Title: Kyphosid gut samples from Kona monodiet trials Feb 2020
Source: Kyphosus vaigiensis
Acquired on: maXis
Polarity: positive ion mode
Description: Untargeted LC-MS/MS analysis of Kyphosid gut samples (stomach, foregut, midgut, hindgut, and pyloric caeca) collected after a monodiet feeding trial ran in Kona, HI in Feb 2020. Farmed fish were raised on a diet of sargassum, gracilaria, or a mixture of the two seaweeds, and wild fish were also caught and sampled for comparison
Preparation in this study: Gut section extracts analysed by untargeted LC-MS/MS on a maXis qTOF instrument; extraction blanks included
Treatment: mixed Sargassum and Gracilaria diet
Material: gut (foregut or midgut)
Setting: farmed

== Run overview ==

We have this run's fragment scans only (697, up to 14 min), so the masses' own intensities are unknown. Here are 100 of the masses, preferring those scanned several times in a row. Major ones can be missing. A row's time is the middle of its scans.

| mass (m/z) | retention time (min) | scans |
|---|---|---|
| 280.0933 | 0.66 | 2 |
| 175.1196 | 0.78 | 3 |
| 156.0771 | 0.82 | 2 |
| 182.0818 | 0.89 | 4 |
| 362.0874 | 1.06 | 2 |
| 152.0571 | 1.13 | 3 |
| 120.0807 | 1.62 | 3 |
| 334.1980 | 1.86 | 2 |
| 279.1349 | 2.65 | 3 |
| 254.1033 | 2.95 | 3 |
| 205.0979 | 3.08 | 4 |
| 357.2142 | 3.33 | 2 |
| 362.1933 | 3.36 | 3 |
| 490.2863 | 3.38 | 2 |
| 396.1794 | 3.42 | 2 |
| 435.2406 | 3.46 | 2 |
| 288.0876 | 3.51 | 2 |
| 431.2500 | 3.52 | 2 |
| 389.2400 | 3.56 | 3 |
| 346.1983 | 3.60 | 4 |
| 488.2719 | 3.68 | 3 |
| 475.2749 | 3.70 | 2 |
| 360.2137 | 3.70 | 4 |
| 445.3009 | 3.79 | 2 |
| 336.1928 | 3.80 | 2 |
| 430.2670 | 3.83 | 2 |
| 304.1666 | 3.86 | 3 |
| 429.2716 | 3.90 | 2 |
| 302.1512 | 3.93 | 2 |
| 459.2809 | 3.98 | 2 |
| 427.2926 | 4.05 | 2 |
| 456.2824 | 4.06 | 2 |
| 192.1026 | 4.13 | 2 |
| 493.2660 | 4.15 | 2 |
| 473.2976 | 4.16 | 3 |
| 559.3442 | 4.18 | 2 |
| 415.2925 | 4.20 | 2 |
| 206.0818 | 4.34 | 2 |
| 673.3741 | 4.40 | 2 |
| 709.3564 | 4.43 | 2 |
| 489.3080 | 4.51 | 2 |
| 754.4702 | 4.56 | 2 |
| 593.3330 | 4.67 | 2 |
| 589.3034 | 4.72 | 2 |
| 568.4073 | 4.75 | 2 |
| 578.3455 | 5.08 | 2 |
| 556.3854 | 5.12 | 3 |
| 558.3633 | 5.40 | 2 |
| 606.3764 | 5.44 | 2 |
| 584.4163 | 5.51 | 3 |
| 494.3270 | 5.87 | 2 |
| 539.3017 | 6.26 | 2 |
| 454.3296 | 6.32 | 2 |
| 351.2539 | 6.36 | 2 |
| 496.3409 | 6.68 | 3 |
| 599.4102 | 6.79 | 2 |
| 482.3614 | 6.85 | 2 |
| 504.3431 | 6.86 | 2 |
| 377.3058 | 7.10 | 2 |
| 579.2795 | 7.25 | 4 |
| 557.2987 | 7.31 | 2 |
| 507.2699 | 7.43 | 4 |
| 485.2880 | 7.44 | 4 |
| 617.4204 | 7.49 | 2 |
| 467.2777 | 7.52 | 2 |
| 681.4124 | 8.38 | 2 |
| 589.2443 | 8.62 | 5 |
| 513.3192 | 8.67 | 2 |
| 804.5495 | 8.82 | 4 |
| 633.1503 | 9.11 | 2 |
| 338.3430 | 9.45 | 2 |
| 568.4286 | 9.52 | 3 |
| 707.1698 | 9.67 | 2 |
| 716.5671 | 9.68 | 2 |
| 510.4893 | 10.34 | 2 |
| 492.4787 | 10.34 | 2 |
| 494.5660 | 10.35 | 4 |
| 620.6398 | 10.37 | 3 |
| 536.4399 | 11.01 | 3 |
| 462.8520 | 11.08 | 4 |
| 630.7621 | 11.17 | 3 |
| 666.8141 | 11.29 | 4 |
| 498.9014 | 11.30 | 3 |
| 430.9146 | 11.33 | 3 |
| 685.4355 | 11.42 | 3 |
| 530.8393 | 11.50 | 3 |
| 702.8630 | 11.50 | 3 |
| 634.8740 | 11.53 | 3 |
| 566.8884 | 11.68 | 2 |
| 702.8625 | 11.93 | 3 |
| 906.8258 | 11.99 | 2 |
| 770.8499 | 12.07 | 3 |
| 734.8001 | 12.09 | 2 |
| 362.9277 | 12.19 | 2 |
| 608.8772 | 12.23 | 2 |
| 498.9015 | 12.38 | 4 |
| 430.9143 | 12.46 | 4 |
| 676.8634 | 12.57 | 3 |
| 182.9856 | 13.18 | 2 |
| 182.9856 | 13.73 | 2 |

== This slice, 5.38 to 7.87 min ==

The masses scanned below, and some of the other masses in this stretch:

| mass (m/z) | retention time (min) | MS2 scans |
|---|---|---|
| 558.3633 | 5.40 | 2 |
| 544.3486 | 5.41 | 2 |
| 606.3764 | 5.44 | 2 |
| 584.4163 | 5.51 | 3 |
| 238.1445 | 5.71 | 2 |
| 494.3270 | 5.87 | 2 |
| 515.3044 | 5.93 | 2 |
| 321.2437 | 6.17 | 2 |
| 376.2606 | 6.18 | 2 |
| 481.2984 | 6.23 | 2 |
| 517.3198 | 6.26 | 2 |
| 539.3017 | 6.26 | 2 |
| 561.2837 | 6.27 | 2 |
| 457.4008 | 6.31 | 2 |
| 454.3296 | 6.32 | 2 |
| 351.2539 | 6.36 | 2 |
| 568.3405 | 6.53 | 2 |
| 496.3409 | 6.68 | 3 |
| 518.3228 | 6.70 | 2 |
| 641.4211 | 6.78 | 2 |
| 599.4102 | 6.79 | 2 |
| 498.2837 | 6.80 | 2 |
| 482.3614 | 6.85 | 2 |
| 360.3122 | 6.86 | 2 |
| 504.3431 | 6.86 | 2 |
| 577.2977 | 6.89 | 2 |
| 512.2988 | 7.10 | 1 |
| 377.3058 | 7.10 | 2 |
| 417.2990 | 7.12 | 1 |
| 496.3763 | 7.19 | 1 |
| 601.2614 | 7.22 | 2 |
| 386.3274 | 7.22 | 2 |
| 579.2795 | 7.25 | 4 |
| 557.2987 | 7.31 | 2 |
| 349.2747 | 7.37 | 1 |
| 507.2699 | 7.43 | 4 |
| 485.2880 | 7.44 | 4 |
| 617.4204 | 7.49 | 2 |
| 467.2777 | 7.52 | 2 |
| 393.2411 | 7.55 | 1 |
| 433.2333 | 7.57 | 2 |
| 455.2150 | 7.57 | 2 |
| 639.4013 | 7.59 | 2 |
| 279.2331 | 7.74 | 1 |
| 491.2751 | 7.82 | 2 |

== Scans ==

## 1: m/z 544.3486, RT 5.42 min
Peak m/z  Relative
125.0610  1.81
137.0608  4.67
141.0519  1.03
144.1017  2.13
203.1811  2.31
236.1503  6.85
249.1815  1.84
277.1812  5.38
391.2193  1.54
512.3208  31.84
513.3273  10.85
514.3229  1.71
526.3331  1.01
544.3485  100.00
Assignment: Losses from the precursor: CH4O to 512.3208. Small ions: 144.1017 C7H14NO2+. No confident formula. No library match.

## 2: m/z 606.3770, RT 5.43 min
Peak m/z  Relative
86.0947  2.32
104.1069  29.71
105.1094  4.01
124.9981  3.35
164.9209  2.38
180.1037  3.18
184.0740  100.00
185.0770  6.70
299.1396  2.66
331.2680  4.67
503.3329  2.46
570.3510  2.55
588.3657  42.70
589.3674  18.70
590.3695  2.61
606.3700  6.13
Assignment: Losses from the precursor: H2O to 588.3657. Small ions: 104.1069 C5H14NO+. No confident formula. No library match.

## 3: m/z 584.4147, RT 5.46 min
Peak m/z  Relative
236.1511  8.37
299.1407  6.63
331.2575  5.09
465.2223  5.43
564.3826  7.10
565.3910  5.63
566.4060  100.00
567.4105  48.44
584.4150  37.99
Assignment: Likely formula C32H57NO8 ([M+H]+, ion C32H58NO8+). Confidence 0.73.
Peak formulas, by exact mass: 584.4150 C32H58NO8+ (precursor); 566.4060 C32H56NO7+ loss of H2O

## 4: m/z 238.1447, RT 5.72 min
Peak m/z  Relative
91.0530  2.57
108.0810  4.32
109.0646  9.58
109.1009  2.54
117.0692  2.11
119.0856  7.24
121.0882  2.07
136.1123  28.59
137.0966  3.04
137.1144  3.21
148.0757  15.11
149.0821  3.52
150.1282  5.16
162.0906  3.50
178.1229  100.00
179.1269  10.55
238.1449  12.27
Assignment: Likely formula C13H19NO3 ([M+H]+, ion C13H20NO3+). Confidence 0.88.
Peak formulas, by exact mass: 238.1449 C13H20NO3+ (precursor); 178.1229 C11H16NO+ loss of C2H4O2; 150.1282 C10H16N+ loss of C3H4O3; 148.0757 C9H10NO+ loss of C4H10O2; 136.1123 C9H14N+ loss of C4H6O3; 119.0856 C9H11+ loss of C4H9NO3; 109.0646 C7H9O+ loss of C6H11NO2; 108.0810 C7H10N+ loss of C6H10O3

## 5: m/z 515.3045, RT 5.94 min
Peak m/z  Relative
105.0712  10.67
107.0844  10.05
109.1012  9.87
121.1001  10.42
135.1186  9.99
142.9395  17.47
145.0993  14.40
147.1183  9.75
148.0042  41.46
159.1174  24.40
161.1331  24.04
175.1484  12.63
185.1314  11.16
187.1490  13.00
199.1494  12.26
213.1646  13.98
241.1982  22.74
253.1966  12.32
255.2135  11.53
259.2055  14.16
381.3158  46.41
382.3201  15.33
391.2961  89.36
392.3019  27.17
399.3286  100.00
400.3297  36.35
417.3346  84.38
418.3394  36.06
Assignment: Likely formula C27H46O7S ([M+H]+, ion C27H47O7S+).

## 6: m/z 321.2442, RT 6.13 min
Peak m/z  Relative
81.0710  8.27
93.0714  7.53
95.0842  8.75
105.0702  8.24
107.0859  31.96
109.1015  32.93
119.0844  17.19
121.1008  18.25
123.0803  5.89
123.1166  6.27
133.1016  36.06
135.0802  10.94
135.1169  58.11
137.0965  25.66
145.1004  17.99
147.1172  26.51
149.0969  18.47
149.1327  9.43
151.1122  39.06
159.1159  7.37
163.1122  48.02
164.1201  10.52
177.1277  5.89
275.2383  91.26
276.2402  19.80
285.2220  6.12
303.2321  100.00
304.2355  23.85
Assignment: Tentatively 12,15-Epoxy-13,14-dimethyloctadeca-12,14,16-trienoic acid, CC=Cc1oc(CCCCCCCCCCC(=O)O)c(C)c1C or a related isomer (C20H32O3, [M+H]+). Confidence 0.56.
Peak formulas, by exact mass: 303.2321 C20H31O2+ loss of H2O; 285.2220 C20H29O+ loss of 2 H2O; 177.1277 C12H17O+ loss of C8H16O2; 164.1201 C11H16O+•; 163.1122 C11H15O+ loss of C9H18O2; 159.1159 C12H15+ loss of C8H18O3; 151.1122 C10H15O+ loss of C10H18O2; 149.1327 C11H17+ loss of C9H16O3; 149.0969 C10H13O+ loss of C10H20O2; 147.1172 C11H15+ loss of C9H18O3; 145.1004 C11H13+ loss of C9H20O3; 137.0965 C9H13O+ loss of C11H20O2; 135.1169 C10H15+ loss of C10H18O3; 135.0802 C9H11O+ loss of C11H22O2; 133.1016 C10H13+ loss of C10H20O3; 123.1166 C9H15+ loss of C11H18O3; 123.0803 C8H11O+ loss of C12H22O2; 121.1008 C9H13+; 119.0844 C9H11+; 109.1015 C8H13+; 107.0859 C8H11+; 105.0702 C8H9+

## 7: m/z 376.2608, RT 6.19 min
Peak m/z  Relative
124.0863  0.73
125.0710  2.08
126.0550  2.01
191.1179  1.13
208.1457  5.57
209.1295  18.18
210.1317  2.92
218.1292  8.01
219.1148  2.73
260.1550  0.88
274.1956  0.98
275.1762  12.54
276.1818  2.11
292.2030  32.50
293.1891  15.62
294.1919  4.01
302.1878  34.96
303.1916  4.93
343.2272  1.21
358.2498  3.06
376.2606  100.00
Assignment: Likely CC(C)(C)C(=O)Nc1cc(NC(=O)C(C)(C)C)cc(NC(=O)C(C)(C)C)c1 (C21H33N3O3, [M+H]+). Confidence 0.71.
Ranked candidates for C21H33N3O3 [M+H]+: CC(C)(C)C(=O)Nc1cc(NC(=O)C(C)(C)C)cc(NC(=O)C(C)(C)C)c1: 0.71; other: 0.29
Peak formulas, by exact mass: 376.2606 C21H34N3O3+ (precursor); 358.2498 C21H32N3O2+ loss of H2O; 302.1878 C19H26O3+•; 275.1762 C16H23N2O2+ (piece *c1cc(NC(=O)C(C)(C)C)cc(NC(=O)C(C)(C)C)c1); 218.1292 C12H16N3O+ loss of C9H18O2; 208.1457 C13H20O2+•; 126.0550 C6H8NO2+; 125.0710 C6H9N2O+

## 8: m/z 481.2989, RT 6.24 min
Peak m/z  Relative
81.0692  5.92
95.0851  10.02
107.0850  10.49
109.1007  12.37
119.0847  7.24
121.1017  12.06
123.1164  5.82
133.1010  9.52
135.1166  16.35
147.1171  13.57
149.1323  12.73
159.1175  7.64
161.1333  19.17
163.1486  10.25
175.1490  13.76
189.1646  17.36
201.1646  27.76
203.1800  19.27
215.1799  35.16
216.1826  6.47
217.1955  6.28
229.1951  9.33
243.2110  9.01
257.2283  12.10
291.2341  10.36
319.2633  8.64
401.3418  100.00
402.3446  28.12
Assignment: Likely formula C27H48O7S ([M+H-2H2O]+, ion C27H45O5S+). Confidence 0.82.
Peak formulas, by exact mass: 401.3418 C27H45O2+ loss of SO3; 319.2633 C21H35O2+ loss of C6H10O3S; 291.2341 C16H35O2S+ loss of C11H10O3; 257.2283 C16H33S+; 243.2110 C18H27+; 229.1951 C17H25+; 217.1955 C16H25+; 215.1799 C16H23+; 203.1800 C15H23+; 163.1486 C12H19+; 161.1333 C12H17+; 159.1175 C12H15+; 149.1323 C11H17+; 147.1171 C11H15+; 135.1166 C10H15+; 133.1010 C10H13+; 123.1164 C9H15+; 121.1017 C9H13+; 119.0847 C9H11+; 109.1007 C8H13+; 107.0850 C8H11+; 95.0851 C7H11+; 81.0692 C6H9+

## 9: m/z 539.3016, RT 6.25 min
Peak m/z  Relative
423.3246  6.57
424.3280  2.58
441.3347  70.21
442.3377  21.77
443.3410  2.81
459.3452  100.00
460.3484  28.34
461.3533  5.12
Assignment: Likely formula C27H48O7S ([M+Na]+, ion C27H48NaO7S+). Confidence 0.87.
Peak formulas, by exact mass: 459.3452 C27H48NaO4+ loss of SO3; 441.3347 C27H46NaO3+ loss of H2O4S; 423.3246 C24H48NaO2S+ loss of C3O5

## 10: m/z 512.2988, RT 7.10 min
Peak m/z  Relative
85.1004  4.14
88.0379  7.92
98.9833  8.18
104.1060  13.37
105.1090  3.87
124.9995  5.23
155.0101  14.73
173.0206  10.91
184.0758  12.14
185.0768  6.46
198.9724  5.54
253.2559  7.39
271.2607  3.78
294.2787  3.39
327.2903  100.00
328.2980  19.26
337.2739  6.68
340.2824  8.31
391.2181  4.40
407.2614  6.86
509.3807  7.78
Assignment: Probably LPS 17:0, C23H46NO9P, as [M+H]+. Confidence 0.72.
Peak formulas, by exact mass: 337.2739 C21H37O3+; 327.2903 C20H39O3+ loss of C3H8NO6P; 184.0758 C12H10NO+; 173.0206 C3H10O6P+; 155.0101 C3H8O5P+; 124.9995 C2H6O4P+; 104.1060 C5H14NO+; 98.9833 H4O4P+; 85.1004 C6H13+

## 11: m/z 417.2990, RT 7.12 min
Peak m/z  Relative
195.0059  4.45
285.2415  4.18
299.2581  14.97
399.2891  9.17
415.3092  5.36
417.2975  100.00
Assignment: Tentative composition C24H42NaO4+. This scan alone may not settle the call. Confidence 0.88.
Peak formulas, by exact mass: 417.2975 C24H42NaO4+ (precursor); 299.2581 C18H35O3+ loss of C6H7NaO; 285.2415 C17H33O3+ loss of C7H9NaO

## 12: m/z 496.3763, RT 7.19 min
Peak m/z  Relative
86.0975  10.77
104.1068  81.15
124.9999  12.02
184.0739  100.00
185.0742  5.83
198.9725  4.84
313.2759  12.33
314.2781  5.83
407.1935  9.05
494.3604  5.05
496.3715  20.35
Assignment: Probably LPC O-17:0, C25H54NO6P, as [M+H]+. Confidence 0.77.
Peak formulas, by exact mass: 496.3715 C25H55NO6P+ (precursor); 313.2759 C22H35N+•; 184.0739 C5H15NO4P+; 124.9999 C2H6O4P+; 104.1068 C5H14NO+

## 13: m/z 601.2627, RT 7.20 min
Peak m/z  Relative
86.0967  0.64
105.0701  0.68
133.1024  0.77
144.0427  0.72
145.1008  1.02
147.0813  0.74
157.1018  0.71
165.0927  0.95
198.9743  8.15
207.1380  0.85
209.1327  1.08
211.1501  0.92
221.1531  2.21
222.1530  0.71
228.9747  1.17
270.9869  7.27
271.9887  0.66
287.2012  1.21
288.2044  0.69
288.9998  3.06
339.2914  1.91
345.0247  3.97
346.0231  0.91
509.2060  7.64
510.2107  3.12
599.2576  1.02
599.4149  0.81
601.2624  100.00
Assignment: Tentative composition C30H42NaO11+. This scan alone may not settle the call.

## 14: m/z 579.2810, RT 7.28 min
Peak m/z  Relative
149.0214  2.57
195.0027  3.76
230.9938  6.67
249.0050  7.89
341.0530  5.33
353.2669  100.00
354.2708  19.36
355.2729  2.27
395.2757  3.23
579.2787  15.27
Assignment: Probably SQMG 16:0, C25H48O11S, as [M+Na]+. Confidence 0.75.
Peak formulas, by exact mass: 579.2787 C25H48NaO11S+ (precursor); 341.0530 C11H17O10S+; 249.0050 C8H9O7S+; 230.9938 C6H8NaO6S+

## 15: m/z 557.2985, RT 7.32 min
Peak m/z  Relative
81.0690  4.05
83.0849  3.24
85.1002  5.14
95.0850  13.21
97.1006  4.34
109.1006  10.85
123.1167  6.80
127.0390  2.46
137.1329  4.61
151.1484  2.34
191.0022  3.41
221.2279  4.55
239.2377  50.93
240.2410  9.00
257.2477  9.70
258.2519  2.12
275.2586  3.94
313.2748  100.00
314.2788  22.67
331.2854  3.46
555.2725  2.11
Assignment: Elutes with scan 14, and together they fit one molecule, C25H48O11S, as [M+Na]+ there and [M+H]+ here. Tentatively the lipid SQMG 16:0 (C25H48O11S, [M+H]+). Confidence 0.66.
Peak formulas, by exact mass: 313.2748 C19H37O3+; 257.2477 C16H33O2+; 239.2377 C16H31O+; 137.1329 C10H17+; 123.1167 C9H15+; 109.1006 C8H13+; 97.1006 C7H13+; 95.0850 C7H11+; 85.1002 C6H13+; 81.0690 C6H9+

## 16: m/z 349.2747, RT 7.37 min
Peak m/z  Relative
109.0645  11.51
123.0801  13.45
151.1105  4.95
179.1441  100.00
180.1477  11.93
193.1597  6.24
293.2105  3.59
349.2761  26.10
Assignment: The ion is C22H37O3+. This scan alone may not settle the call.

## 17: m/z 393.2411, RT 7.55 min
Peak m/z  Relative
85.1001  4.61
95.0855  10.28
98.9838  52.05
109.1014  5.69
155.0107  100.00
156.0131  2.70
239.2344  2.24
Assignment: The ion is C19H38O6P+. Confidence 0.99.
Peak formulas, by exact mass: 155.0107 C3H8O5P+; 109.1014 C8H13+; 98.9838 H4O4P+; 95.0855 C7H11+; 85.1001 C6H13+

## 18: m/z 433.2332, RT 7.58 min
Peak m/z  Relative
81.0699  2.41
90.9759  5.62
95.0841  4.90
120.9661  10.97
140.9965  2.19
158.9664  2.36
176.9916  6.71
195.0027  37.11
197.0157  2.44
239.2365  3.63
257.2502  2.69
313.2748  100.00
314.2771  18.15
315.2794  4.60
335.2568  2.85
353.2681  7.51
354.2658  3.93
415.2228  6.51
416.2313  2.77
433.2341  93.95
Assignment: The ion is C19H39NaO7P+.

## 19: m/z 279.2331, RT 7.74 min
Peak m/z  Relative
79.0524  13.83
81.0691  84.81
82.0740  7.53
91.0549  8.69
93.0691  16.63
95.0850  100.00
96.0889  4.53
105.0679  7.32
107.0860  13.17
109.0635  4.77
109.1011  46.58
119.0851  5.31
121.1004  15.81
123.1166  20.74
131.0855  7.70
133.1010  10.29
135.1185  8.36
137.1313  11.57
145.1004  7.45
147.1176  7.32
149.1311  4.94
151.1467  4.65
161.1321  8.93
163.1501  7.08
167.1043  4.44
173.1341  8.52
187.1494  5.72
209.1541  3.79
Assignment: Probably FA 18:3, C18H30O2, as [M+H]+. Confidence 0.82.
Peak formulas, by exact mass: 161.1321 C12H17+ loss of C6H14O2; 147.1176 C11H15+ loss of C7H16O2; 145.1004 C11H13+; 133.1010 C10H13+ loss of C8H18O2; 131.0855 C10H11+; 123.1166 C9H15+ loss of C9H16O2; 121.1004 C9H13+ loss of C9H18O2; 119.0851 C9H11+ loss of C9H20O2; 109.1011 C8H13+ loss of C10H18O2; 107.0860 C8H11+ loss of C10H20O2; 95.0850 C7H11+ loss of C11H20O2; 93.0691 C7H9+ loss of C11H22O2; 91.0549 C7H7+ loss of C11H24O2; 81.0691 C6H9+ loss of C12H22O2

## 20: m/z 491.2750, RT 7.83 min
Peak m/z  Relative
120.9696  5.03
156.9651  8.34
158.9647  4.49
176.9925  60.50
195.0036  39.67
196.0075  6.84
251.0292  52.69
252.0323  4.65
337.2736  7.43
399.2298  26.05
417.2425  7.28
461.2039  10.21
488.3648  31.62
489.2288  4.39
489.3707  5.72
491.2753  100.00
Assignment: Tentatively the lipid LPG O-16:1 (C22H45O8P, [M+Na]+). Confidence 0.68.
Peak formulas, by exact mass: 491.2753 C22H45NaO8P+ (precursor); 399.2298 C21H36O5P+; 337.2736 C21H37O3+; 251.0292 C6H13NaO7P+; 195.0036 C3H9NaO6P+; 176.9925 C3H7NaO5P+

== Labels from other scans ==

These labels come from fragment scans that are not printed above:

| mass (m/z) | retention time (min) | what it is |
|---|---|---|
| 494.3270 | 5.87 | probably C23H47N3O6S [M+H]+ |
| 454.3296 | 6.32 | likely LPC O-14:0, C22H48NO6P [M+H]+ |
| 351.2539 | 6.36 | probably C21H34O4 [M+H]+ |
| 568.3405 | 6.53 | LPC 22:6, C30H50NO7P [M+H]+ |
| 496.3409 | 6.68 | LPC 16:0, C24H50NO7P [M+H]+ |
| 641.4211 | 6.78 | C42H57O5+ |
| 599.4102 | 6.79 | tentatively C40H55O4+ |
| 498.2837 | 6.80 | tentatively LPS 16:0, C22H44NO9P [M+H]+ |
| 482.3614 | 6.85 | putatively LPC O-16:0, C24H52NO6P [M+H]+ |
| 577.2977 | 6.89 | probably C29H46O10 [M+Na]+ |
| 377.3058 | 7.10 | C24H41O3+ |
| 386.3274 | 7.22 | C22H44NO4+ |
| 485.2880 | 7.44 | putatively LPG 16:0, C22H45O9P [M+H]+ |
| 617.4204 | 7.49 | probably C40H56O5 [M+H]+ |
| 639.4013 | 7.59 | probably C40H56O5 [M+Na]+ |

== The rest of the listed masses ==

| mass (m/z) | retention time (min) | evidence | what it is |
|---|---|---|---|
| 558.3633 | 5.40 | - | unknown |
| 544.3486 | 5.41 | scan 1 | unknown |
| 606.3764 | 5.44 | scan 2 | unknown |
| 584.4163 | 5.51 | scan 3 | probably C32H57NO8 [M+H]+ |
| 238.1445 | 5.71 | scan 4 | probably C13H19NO3 [M+H]+ |
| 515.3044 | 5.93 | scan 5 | probably C27H46O7S [M+H]+ |
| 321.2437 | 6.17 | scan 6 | tentatively 12,15-Epoxy-13,14-dimethyloctadeca-12,14,16-trienoic acid or an isomer, C20H32O3 [M+H]+ |
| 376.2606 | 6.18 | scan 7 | likely CC(C)(C)C(=O)Nc1cc(NC(=O)C(C)(C)C)cc(NC(=O)C(C)(C)C)c1, C21H33N3O3 [M+H]+, usually a lab contaminant |
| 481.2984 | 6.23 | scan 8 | probably C27H48O7S [M+H-2H2O]+ |
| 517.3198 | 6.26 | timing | probably [M+H]+ of the molecule that gives 539.3017 (C27H48O7S) |
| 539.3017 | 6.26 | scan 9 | probably C27H48O7S [M+Na]+ |
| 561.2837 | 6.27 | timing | probably [M+2Na-H]+ of the molecule that gives 539.3017 (C27H48O7S) |
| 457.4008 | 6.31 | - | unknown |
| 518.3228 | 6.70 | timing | probably [M+Na]+ of the molecule that gives 496.3409 (LPC 16:0) |
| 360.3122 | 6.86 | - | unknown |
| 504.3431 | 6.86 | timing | probably [M+Na]+ of the molecule that gives 482.3614 (putatively LPC O-16:0) |
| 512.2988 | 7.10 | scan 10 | likely LPS 17:0, C23H46NO9P [M+H]+ |
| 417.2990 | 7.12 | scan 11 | tentatively C24H42NaO4+ |
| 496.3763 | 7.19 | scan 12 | likely LPC O-17:0, C25H54NO6P [M+H]+ |
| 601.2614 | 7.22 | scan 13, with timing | tentatively C30H42NaO11+, though it may just be [M+2Na-H]+ of the molecule that gives 579.2795 (likely SQMG 16:0) |
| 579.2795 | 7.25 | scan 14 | likely SQMG 16:0, C25H48O11S [M+Na]+ |
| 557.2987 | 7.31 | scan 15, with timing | probably [M+H]+ of the molecule that gives 579.2795 (likely SQMG 16:0) |
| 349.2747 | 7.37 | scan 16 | probably C22H37O3+ |
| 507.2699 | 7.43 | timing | probably [M+Na]+ of the molecule that gives 485.2880 (putatively LPG 16:0) |
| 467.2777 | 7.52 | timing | probably [M+H-H2O]+ of the molecule that gives 485.2880 (putatively LPG 16:0) |
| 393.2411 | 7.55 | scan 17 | C19H38O6P+ |
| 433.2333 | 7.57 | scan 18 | probably C19H39NaO7P+ |
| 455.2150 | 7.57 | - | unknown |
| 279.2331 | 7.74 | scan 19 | likely FA 18:3, C18H30O2 [M+H]+ |
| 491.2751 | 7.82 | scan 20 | tentatively LPG O-16:1, C22H45O8P [M+Na]+ |

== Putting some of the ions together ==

- At 6.26 min, 3 masses probably come from one molecule, C27H48O7S: 539.3017 [M+Na]+, 517.3198 [M+H]+ and 561.2837 [M+2Na-H]+.
- At 6.68 min, 2 masses probably come from one molecule, LPC 16:0 (C24H50NO7P): 496.3409 [M+H]+ and 518.3228 [M+Na]+.
- At 6.85 min, 2 masses probably come from one molecule, putatively LPC O-16:0 (C24H52NO6P): 482.3614 [M+H]+ and 504.3431 [M+Na]+.
- At 7.25 min, 2 masses probably come from one molecule, likely SQMG 16:0 (C25H48O11S): 579.2795 [M+Na]+ and 557.2987 [M+H]+.
- At 7.44 min, 3 masses probably come from one molecule, putatively LPG 16:0 (C22H45O9P): 485.2880 [M+H]+, 507.2699 [M+Na]+ and 467.2777 [M+H-H2O]+.